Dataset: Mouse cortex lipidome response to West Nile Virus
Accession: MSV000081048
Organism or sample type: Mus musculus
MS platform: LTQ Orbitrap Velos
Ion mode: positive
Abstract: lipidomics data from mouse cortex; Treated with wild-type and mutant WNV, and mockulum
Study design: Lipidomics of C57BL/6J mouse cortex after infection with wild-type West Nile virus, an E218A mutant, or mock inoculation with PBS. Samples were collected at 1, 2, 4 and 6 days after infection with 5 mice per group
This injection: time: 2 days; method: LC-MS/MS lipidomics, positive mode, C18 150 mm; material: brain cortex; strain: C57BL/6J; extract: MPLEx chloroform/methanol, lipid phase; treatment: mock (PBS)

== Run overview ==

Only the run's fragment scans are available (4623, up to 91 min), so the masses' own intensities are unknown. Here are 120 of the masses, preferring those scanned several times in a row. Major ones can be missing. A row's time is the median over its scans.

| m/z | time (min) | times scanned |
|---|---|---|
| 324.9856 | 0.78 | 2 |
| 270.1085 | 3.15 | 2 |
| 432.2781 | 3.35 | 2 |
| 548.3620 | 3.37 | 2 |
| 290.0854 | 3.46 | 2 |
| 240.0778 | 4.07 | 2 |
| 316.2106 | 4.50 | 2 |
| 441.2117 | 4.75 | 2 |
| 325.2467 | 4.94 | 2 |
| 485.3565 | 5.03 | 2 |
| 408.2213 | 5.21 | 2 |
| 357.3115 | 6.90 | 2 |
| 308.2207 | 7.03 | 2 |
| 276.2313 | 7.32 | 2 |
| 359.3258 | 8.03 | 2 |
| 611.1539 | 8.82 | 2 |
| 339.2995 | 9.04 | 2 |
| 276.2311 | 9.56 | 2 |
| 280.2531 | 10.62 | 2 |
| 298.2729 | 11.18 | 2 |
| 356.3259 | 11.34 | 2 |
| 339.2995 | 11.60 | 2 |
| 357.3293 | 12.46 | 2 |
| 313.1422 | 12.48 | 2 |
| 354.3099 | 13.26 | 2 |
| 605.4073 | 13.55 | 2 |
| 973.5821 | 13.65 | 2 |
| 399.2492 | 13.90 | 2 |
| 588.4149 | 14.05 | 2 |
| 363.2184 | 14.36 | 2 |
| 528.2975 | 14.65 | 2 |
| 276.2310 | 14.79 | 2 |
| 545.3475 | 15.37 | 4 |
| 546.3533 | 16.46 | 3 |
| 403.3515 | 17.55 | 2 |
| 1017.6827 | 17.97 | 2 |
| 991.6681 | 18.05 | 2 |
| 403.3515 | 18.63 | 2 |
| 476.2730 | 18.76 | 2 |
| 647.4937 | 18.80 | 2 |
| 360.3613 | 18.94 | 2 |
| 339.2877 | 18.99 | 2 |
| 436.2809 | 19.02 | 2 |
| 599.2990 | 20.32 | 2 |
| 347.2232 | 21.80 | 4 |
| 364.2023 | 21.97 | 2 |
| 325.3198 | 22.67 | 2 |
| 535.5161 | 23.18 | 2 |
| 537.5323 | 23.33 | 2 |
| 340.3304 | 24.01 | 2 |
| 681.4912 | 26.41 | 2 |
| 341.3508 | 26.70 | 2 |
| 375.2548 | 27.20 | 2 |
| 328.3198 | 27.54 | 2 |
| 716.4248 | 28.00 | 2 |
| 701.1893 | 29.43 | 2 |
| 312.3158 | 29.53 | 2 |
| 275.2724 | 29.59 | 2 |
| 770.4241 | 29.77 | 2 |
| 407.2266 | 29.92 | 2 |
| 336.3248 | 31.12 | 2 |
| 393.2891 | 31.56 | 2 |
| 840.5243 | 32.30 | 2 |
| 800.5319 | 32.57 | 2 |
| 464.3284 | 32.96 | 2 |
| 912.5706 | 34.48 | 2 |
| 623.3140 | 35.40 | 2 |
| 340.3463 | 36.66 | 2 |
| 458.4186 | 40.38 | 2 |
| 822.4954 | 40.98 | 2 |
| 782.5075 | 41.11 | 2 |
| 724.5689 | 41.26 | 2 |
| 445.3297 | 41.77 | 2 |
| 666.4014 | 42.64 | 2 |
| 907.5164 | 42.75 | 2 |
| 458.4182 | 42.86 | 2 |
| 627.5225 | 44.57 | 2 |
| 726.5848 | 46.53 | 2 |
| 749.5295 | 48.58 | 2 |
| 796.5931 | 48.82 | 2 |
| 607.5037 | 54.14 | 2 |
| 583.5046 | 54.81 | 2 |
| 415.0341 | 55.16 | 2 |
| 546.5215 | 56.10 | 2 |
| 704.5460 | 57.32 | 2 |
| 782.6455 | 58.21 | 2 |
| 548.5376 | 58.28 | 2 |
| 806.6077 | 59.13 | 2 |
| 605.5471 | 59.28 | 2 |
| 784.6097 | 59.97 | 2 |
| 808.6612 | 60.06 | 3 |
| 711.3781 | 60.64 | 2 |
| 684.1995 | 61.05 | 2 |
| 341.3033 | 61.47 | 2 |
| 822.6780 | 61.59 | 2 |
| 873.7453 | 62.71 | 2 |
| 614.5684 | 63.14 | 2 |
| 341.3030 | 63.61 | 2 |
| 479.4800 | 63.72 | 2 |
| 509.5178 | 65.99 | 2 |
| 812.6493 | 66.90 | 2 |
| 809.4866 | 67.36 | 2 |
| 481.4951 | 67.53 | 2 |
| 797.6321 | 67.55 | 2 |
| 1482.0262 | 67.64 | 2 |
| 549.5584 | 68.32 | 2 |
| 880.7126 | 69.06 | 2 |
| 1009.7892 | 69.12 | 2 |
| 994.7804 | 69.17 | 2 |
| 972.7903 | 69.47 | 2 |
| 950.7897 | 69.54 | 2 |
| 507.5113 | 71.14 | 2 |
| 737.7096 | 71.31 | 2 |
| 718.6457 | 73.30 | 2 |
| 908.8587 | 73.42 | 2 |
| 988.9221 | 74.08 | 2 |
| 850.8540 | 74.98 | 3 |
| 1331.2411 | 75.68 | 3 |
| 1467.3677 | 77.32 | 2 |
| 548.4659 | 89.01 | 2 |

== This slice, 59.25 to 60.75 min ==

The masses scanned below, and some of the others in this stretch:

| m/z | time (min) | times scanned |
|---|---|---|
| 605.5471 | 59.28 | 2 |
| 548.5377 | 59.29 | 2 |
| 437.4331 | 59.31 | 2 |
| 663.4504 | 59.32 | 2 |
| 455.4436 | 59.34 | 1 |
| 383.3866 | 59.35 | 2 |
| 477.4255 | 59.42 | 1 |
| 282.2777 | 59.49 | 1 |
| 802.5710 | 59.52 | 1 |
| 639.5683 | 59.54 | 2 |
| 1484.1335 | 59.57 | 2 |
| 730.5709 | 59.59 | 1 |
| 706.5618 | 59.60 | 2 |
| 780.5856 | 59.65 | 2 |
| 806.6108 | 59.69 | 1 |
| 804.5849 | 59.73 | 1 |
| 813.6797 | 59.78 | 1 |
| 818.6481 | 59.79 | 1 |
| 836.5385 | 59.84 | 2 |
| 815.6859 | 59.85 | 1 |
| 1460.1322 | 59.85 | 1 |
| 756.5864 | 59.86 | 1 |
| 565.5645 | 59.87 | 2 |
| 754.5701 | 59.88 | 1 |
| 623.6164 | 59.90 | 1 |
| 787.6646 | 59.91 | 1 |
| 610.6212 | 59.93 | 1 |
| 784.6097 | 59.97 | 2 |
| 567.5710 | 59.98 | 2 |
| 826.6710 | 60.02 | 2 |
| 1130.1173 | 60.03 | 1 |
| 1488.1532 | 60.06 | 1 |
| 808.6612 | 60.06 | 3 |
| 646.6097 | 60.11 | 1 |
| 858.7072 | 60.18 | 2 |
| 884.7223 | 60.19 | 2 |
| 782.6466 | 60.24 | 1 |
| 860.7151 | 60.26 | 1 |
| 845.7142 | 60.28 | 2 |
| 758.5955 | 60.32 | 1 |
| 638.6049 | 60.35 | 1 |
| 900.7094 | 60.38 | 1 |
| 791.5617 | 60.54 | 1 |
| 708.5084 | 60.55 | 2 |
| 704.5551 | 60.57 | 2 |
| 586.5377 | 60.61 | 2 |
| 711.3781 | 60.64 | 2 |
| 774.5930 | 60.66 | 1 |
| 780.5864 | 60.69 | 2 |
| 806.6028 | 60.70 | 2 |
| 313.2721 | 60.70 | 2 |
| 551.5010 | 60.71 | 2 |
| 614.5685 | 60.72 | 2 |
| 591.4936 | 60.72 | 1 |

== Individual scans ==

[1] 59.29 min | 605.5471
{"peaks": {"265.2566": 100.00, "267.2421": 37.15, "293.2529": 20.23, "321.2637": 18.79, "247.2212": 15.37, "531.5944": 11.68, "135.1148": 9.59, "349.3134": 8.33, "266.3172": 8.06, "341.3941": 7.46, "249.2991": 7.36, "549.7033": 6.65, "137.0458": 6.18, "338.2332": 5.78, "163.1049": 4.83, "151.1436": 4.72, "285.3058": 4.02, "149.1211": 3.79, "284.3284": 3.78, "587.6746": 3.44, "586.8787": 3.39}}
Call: Tentative composition C39H73O4+.

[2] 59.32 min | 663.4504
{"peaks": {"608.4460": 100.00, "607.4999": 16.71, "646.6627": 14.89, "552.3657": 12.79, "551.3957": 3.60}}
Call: Composition C42H64O4P+; not identified further. This scan alone may not settle the call. Some main peaks are unassigned, so the spectrum may be mixed.

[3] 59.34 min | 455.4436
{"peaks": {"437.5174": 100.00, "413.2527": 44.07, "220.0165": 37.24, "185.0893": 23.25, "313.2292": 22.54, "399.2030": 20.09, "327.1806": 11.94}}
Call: Tentative composition C29H59O3+. This scan alone may not settle the call.

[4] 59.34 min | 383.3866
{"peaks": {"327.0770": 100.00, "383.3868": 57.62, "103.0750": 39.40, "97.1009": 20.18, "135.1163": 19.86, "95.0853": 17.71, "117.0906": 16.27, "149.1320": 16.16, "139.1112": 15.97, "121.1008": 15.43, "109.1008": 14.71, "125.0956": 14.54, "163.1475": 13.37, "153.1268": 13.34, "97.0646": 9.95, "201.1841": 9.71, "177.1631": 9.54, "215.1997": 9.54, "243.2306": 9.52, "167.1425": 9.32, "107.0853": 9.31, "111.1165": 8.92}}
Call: Ion C25H51O2+, likely [M+H]+ of C25H50O2; structure open.
Possible structures for C25H50O2 [M+H]+ (probability):
- Methyl tetracosanoate, CCCCCCCCCCCCCCCCCCCCCCCC(=O)OC 38%
- something else 62%
Peak assignments:
- m/z 383.3868 precursor
- m/z 243.2306 C15H31O2+
- m/z 215.1997 C13H27O2+
- m/z 201.1841 C12H25O2+
- m/z 177.1631 C13H21+
- m/z 167.1425 C11H19O+
- m/z 163.1475 C12H19+
- m/z 153.1268 C10H17O+
- m/z 149.1320 C11H17+
- m/z 139.1112 C9H15O+
- m/z 135.1163 C10H15+
- m/z 125.0956 C8H13O+
- m/z 121.1008 C9H13+
- m/z 117.0906 C6H13O2+
- m/z 111.1165 C8H15+
- m/z 109.1008 C8H13+
- m/z 107.0853 C8H11+
- m/z 103.0750 C5H11O2+
- m/z 97.1009 C7H13+
- m/z 97.0646 C6H9O+
- m/z 95.0853 C7H11+

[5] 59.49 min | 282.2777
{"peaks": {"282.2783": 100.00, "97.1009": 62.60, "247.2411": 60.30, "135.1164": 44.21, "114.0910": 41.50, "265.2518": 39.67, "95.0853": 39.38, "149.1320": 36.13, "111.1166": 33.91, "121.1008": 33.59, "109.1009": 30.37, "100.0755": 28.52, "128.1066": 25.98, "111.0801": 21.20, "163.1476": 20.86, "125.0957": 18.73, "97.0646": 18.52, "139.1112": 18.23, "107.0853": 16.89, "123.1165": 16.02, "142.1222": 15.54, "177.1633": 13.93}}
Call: A weak lead: FA 18:1 amide, C18H35NO, [M+H]+.
Peak assignments:
- m/z 282.2783 precursor
- m/z 265.2518 C18H33O+ (loss of NH3)
- m/z 247.2411 C18H31+ (loss of H2O + NH3)
- m/z 149.1320 C11H17+
- m/z 142.1222 C8H16NO+
- m/z 139.1112 C9H15O+
- m/z 135.1164 C10H15+
- m/z 128.1066 C7H14NO+
- m/z 125.0957 C8H13O+
- m/z 123.1165 C9H15+
- m/z 121.1008 C9H13+
- m/z 114.0910 C6H12NO+
- m/z 111.1166 C8H15+
- m/z 111.0801 C7H11O+
- m/z 109.1009 C8H13+
- m/z 107.0853 C8H11+
- m/z 100.0755 C5H10NO+
- m/z 97.1009 C7H13+
- m/z 97.0646 C6H9O+
- m/z 95.0853 C7H11+

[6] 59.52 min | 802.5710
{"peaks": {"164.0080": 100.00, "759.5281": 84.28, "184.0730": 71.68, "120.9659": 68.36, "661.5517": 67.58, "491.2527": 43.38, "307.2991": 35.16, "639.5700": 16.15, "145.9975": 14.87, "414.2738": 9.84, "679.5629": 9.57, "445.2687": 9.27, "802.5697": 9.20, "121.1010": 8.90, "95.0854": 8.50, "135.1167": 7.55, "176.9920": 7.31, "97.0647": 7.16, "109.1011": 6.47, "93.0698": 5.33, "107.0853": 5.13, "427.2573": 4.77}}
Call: Tentative composition C45H82NNaO7P+.
Peak assignments:
- m/z 802.5697 precursor
- m/z 759.5281 C43H77NaO7P+ (loss of C2H5N)
- m/z 491.2527 C25H41NaO6P+
- m/z 427.2573 C21H41NaO5P+
- m/z 307.2991 C21H39O+
- m/z 176.9920 C3H7NaO5P+
- m/z 164.0080 C2H8NNaO4P+
- m/z 145.9975 C2H6NNaO3P+
- m/z 135.1167 C10H15+
- m/z 121.1010 C9H13+
- m/z 109.1011 C8H13+
- m/z 107.0853 C8H11+
- m/z 97.0647 C6H9O+
- m/z 95.0854 C7H11+
- m/z 93.0698 C7H9+

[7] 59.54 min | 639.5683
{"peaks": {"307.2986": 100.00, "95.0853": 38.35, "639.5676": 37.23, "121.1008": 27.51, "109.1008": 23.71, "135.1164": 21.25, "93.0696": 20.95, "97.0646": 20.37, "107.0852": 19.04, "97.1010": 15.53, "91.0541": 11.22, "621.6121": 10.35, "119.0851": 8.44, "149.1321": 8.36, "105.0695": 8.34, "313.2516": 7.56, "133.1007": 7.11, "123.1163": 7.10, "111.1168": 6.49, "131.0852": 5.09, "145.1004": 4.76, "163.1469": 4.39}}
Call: Tentative composition C43H75O3+.
Peak assignments:
- m/z 639.5676 precursor
- m/z 313.2516 C22H33O+
- m/z 307.2986 C21H39O+
- m/z 163.1469 C12H19+
- m/z 149.1321 C11H17+
- m/z 145.1004 C11H13+
- m/z 135.1164 C10H15+
- m/z 133.1007 C10H13+
- m/z 131.0852 C10H11+
- m/z 123.1163 C9H15+
- m/z 121.1008 C9H13+
- m/z 119.0851 C9H11+
- m/z 111.1168 C8H15+
- m/z 109.1008 C8H13+
- m/z 107.0852 C8H11+
- m/z 105.0695 C8H9+
- m/z 97.1010 C7H13+
- m/z 97.0646 C6H9O+
- m/z 95.0853 C7H11+
- m/z 93.0696 C7H9+
- m/z 91.0541 C7H7+

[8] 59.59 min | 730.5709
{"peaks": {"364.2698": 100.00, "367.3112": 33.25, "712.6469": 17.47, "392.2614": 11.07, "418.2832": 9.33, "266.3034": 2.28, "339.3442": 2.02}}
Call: Tentative composition C41H81NO7P+.

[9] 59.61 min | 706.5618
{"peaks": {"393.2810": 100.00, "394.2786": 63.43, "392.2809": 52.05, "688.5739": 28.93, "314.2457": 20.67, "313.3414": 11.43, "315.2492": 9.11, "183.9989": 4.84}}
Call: Tentative composition C39H79NO7P+. The selected precursor is its M+2 isotope peak.

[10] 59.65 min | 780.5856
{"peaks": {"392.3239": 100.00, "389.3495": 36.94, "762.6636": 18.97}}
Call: Composition C45H83NO7P+; not identified further. This scan alone may not settle the call.

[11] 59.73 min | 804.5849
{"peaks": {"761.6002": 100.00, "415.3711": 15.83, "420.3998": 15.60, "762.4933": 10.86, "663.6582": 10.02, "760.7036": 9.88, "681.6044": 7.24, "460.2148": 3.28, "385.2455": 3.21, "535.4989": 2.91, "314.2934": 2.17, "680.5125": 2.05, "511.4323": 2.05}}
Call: Tentative composition C47H83NO7P+. This scan alone may not settle the call. Some main peaks are unassigned, so the spectrum may be mixed.

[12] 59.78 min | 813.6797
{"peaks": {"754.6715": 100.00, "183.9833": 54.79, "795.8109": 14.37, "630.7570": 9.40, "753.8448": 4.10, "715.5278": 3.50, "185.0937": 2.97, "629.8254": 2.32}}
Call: Ion C47H94N2O6P+, likely [M+H]+ of C47H93N2O6P; structure open. This scan alone may not settle the call.

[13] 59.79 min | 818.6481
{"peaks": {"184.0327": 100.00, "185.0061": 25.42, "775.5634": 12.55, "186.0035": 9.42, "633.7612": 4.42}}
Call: Tentative composition C47H89NNaO8+. Another ion of the same compound would help confirm this.

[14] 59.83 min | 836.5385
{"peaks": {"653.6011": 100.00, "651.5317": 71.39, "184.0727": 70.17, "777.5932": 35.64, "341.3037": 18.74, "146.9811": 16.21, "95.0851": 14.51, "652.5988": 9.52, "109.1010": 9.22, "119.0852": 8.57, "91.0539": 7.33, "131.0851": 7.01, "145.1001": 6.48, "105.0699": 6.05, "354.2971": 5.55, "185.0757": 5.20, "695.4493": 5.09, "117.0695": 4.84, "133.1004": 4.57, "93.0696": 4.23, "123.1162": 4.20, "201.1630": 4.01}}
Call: Composition C46H79NO10P+; not identified further.

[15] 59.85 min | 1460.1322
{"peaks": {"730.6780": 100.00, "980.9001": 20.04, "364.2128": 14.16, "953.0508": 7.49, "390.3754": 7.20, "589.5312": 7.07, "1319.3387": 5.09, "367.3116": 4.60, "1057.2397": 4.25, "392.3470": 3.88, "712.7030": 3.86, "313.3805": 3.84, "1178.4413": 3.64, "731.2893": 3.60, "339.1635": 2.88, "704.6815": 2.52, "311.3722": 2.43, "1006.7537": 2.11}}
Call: Tentative composition C82H161N2O14P2+. Another ion of the same compound would help confirm this. Some main peaks are unassigned, so the spectrum may be mixed.

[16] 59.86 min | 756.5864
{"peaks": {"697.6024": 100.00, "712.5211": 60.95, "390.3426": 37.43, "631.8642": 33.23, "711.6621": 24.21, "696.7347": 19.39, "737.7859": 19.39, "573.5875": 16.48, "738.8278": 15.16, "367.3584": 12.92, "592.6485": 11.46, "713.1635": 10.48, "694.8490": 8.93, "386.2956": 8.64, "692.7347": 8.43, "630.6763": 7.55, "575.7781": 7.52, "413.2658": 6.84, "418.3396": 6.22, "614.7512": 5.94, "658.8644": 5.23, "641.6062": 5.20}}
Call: Tentative composition C43H83NO7P+. This scan alone may not settle the call.

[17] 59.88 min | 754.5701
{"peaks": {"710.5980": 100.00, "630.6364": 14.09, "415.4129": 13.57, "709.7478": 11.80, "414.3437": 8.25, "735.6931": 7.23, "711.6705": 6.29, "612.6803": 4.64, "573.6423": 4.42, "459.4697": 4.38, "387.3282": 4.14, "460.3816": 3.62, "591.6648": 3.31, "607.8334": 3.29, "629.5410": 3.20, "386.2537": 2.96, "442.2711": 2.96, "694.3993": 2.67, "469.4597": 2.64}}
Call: Composition C43H81NO7P+; not identified further. This scan alone may not settle the call.

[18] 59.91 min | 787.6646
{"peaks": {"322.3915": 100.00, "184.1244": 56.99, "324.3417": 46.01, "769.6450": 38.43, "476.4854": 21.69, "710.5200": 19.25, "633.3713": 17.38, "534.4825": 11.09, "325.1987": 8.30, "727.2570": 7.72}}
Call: Tentative composition C45H92N2O6P+.

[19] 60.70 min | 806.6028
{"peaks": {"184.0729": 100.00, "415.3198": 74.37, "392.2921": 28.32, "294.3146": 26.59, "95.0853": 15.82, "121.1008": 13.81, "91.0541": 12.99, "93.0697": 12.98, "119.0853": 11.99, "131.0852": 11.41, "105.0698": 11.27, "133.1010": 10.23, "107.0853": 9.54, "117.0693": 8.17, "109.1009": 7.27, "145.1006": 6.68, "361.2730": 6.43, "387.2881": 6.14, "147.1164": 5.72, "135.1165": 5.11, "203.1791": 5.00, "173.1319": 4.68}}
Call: Tentative composition C47H85NO7P+.
Peak assignments:
- m/z 415.3198 C27H43O3+
- m/z 387.2881 C25H39O3+
- m/z 361.2730 C23H37O3+
- m/z 294.3146 C20H40N+
- m/z 203.1791 C15H23+
- m/z 184.0729 C5H15NO4P+
- m/z 173.1319 C13H17+
- m/z 147.1164 C11H15+
- m/z 145.1006 C11H13+
- m/z 135.1165 C10H15+
- m/z 133.1010 C10H13+
- m/z 131.0852 C10H11+
- m/z 121.1008 C9H13+
- m/z 119.0853 C9H11+
- m/z 117.0693 C9H9+
- m/z 109.1009 C8H13+
- m/z 107.0853 C8H11+
- m/z 105.0698 C8H9+
- m/z 95.0853 C7H11+
- m/z 93.0697 C7H9+
- m/z 91.0541 C7H7+

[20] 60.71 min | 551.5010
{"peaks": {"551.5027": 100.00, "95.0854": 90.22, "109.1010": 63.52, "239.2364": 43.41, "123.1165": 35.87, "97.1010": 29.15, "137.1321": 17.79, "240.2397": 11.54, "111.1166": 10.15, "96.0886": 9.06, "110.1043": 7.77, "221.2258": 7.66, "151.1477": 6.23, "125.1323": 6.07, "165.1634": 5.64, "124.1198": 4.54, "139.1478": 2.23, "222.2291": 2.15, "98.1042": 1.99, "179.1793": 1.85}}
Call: Composition C35H67O4+; not identified further. Likely class: Glycerolipids.
Peak assignments:
- m/z 551.5027 precursor
- m/z 239.2364 C16H31O+
- m/z 221.2258 C16H29+
- m/z 165.1634 C12H21+
- m/z 151.1477 C11H19+
- m/z 137.1321 C10H17+
- m/z 125.1323 C9H17+
- m/z 123.1165 C9H15+
- m/z 111.1166 C8H15+
- m/z 109.1010 C8H13+
- m/z 97.1010 C7H13+
- m/z 95.0854 C7H11+

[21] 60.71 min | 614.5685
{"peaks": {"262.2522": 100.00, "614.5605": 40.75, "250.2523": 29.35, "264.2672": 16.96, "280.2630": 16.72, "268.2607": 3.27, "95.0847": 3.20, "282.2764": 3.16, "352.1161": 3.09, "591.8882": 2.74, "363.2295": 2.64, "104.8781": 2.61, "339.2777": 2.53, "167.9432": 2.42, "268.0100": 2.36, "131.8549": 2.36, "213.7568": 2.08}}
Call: A weak lead: Cer 37:0;O4, C37H75NO5, [M+H]+. This scan alone may not settle the call.
Peak assignments:
- m/z 280.2630 C18H34NO+
- m/z 264.2672 C18H34N+
- m/z 262.2522 C18H32N+
- m/z 250.2523 C17H32N+

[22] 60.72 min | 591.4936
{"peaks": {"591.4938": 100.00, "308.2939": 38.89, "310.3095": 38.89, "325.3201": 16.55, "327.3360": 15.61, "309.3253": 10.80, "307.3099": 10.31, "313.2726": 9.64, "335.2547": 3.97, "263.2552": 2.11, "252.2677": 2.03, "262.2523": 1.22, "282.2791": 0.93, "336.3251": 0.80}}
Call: Tentative composition C35H68NaO5+. Some main peaks are unassigned, so the spectrum may be mixed.

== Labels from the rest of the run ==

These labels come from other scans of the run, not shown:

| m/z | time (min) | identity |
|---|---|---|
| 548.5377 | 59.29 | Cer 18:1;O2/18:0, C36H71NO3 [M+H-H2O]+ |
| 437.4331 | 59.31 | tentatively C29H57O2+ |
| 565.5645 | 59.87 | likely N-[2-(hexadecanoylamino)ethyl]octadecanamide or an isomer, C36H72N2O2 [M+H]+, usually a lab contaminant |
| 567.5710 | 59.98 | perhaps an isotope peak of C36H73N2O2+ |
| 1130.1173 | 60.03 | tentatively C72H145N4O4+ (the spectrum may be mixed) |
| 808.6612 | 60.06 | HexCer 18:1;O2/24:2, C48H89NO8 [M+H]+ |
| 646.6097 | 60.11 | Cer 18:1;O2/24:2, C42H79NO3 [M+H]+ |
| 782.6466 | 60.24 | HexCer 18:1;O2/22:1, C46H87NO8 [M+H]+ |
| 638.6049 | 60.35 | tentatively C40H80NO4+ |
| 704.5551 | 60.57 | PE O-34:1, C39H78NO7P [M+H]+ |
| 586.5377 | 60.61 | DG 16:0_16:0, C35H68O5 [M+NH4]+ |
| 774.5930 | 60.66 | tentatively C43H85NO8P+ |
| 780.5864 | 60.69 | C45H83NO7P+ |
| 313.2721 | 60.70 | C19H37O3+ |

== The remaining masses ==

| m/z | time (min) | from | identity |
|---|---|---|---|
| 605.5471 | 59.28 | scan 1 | tentatively C39H73O4+ |
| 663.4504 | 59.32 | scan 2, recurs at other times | probably C42H64O4P+ (the spectrum may be mixed) (perhaps background, or a peak's tail) |
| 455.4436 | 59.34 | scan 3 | tentatively C29H59O3+ |
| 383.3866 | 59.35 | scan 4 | probably C25H50O2 [M+H]+ |
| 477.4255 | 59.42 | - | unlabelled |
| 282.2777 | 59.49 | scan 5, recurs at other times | tentatively FA 18:1 amide, C18H35NO [M+H]+, usually a lab contaminant (perhaps background, or a peak's tail) |
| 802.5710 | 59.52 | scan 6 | tentatively C45H82NNaO7P+ |
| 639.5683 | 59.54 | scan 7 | tentatively C43H75O3+ |
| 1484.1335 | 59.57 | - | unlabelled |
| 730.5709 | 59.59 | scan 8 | tentatively C41H81NO7P+ |
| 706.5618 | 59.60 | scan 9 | perhaps an isotope peak of C39H79NO7P+ |
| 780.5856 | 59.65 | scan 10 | probably C45H83NO7P+ |
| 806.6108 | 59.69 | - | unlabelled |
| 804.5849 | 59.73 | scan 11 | tentatively C47H83NO7P+ (the spectrum may be mixed) |
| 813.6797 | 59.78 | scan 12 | probably C47H93N2O6P [M+H]+ |
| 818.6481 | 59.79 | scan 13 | tentatively C47H89NNaO8+ |
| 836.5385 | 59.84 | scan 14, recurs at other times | probably C46H79NO10P+ (perhaps background, or a peak's tail) |
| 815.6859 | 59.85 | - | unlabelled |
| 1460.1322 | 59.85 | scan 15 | tentatively C82H161N2O14P2+ (the spectrum may be mixed) |
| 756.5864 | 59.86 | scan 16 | tentatively C43H83NO7P+ |
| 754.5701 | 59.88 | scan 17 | probably C43H81NO7P+ |
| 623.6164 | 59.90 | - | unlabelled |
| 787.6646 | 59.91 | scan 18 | tentatively C45H92N2O6P+ |
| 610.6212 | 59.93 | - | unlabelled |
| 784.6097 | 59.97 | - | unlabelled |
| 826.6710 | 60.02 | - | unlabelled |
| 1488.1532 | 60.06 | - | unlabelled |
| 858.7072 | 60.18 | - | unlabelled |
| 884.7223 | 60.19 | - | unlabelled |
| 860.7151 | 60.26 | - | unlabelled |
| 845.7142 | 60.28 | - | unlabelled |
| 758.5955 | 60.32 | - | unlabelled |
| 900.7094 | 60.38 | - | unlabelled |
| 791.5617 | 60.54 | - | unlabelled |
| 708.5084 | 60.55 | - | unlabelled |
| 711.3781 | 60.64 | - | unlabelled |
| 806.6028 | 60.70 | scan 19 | tentatively C47H85NO7P+ |
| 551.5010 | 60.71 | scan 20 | C35H67O4+ |
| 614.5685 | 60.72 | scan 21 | tentatively Cer 37:0;O4, C37H75NO5 [M+H]+ |
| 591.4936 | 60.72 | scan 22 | tentatively C35H68NaO5+ (the spectrum may be mixed) |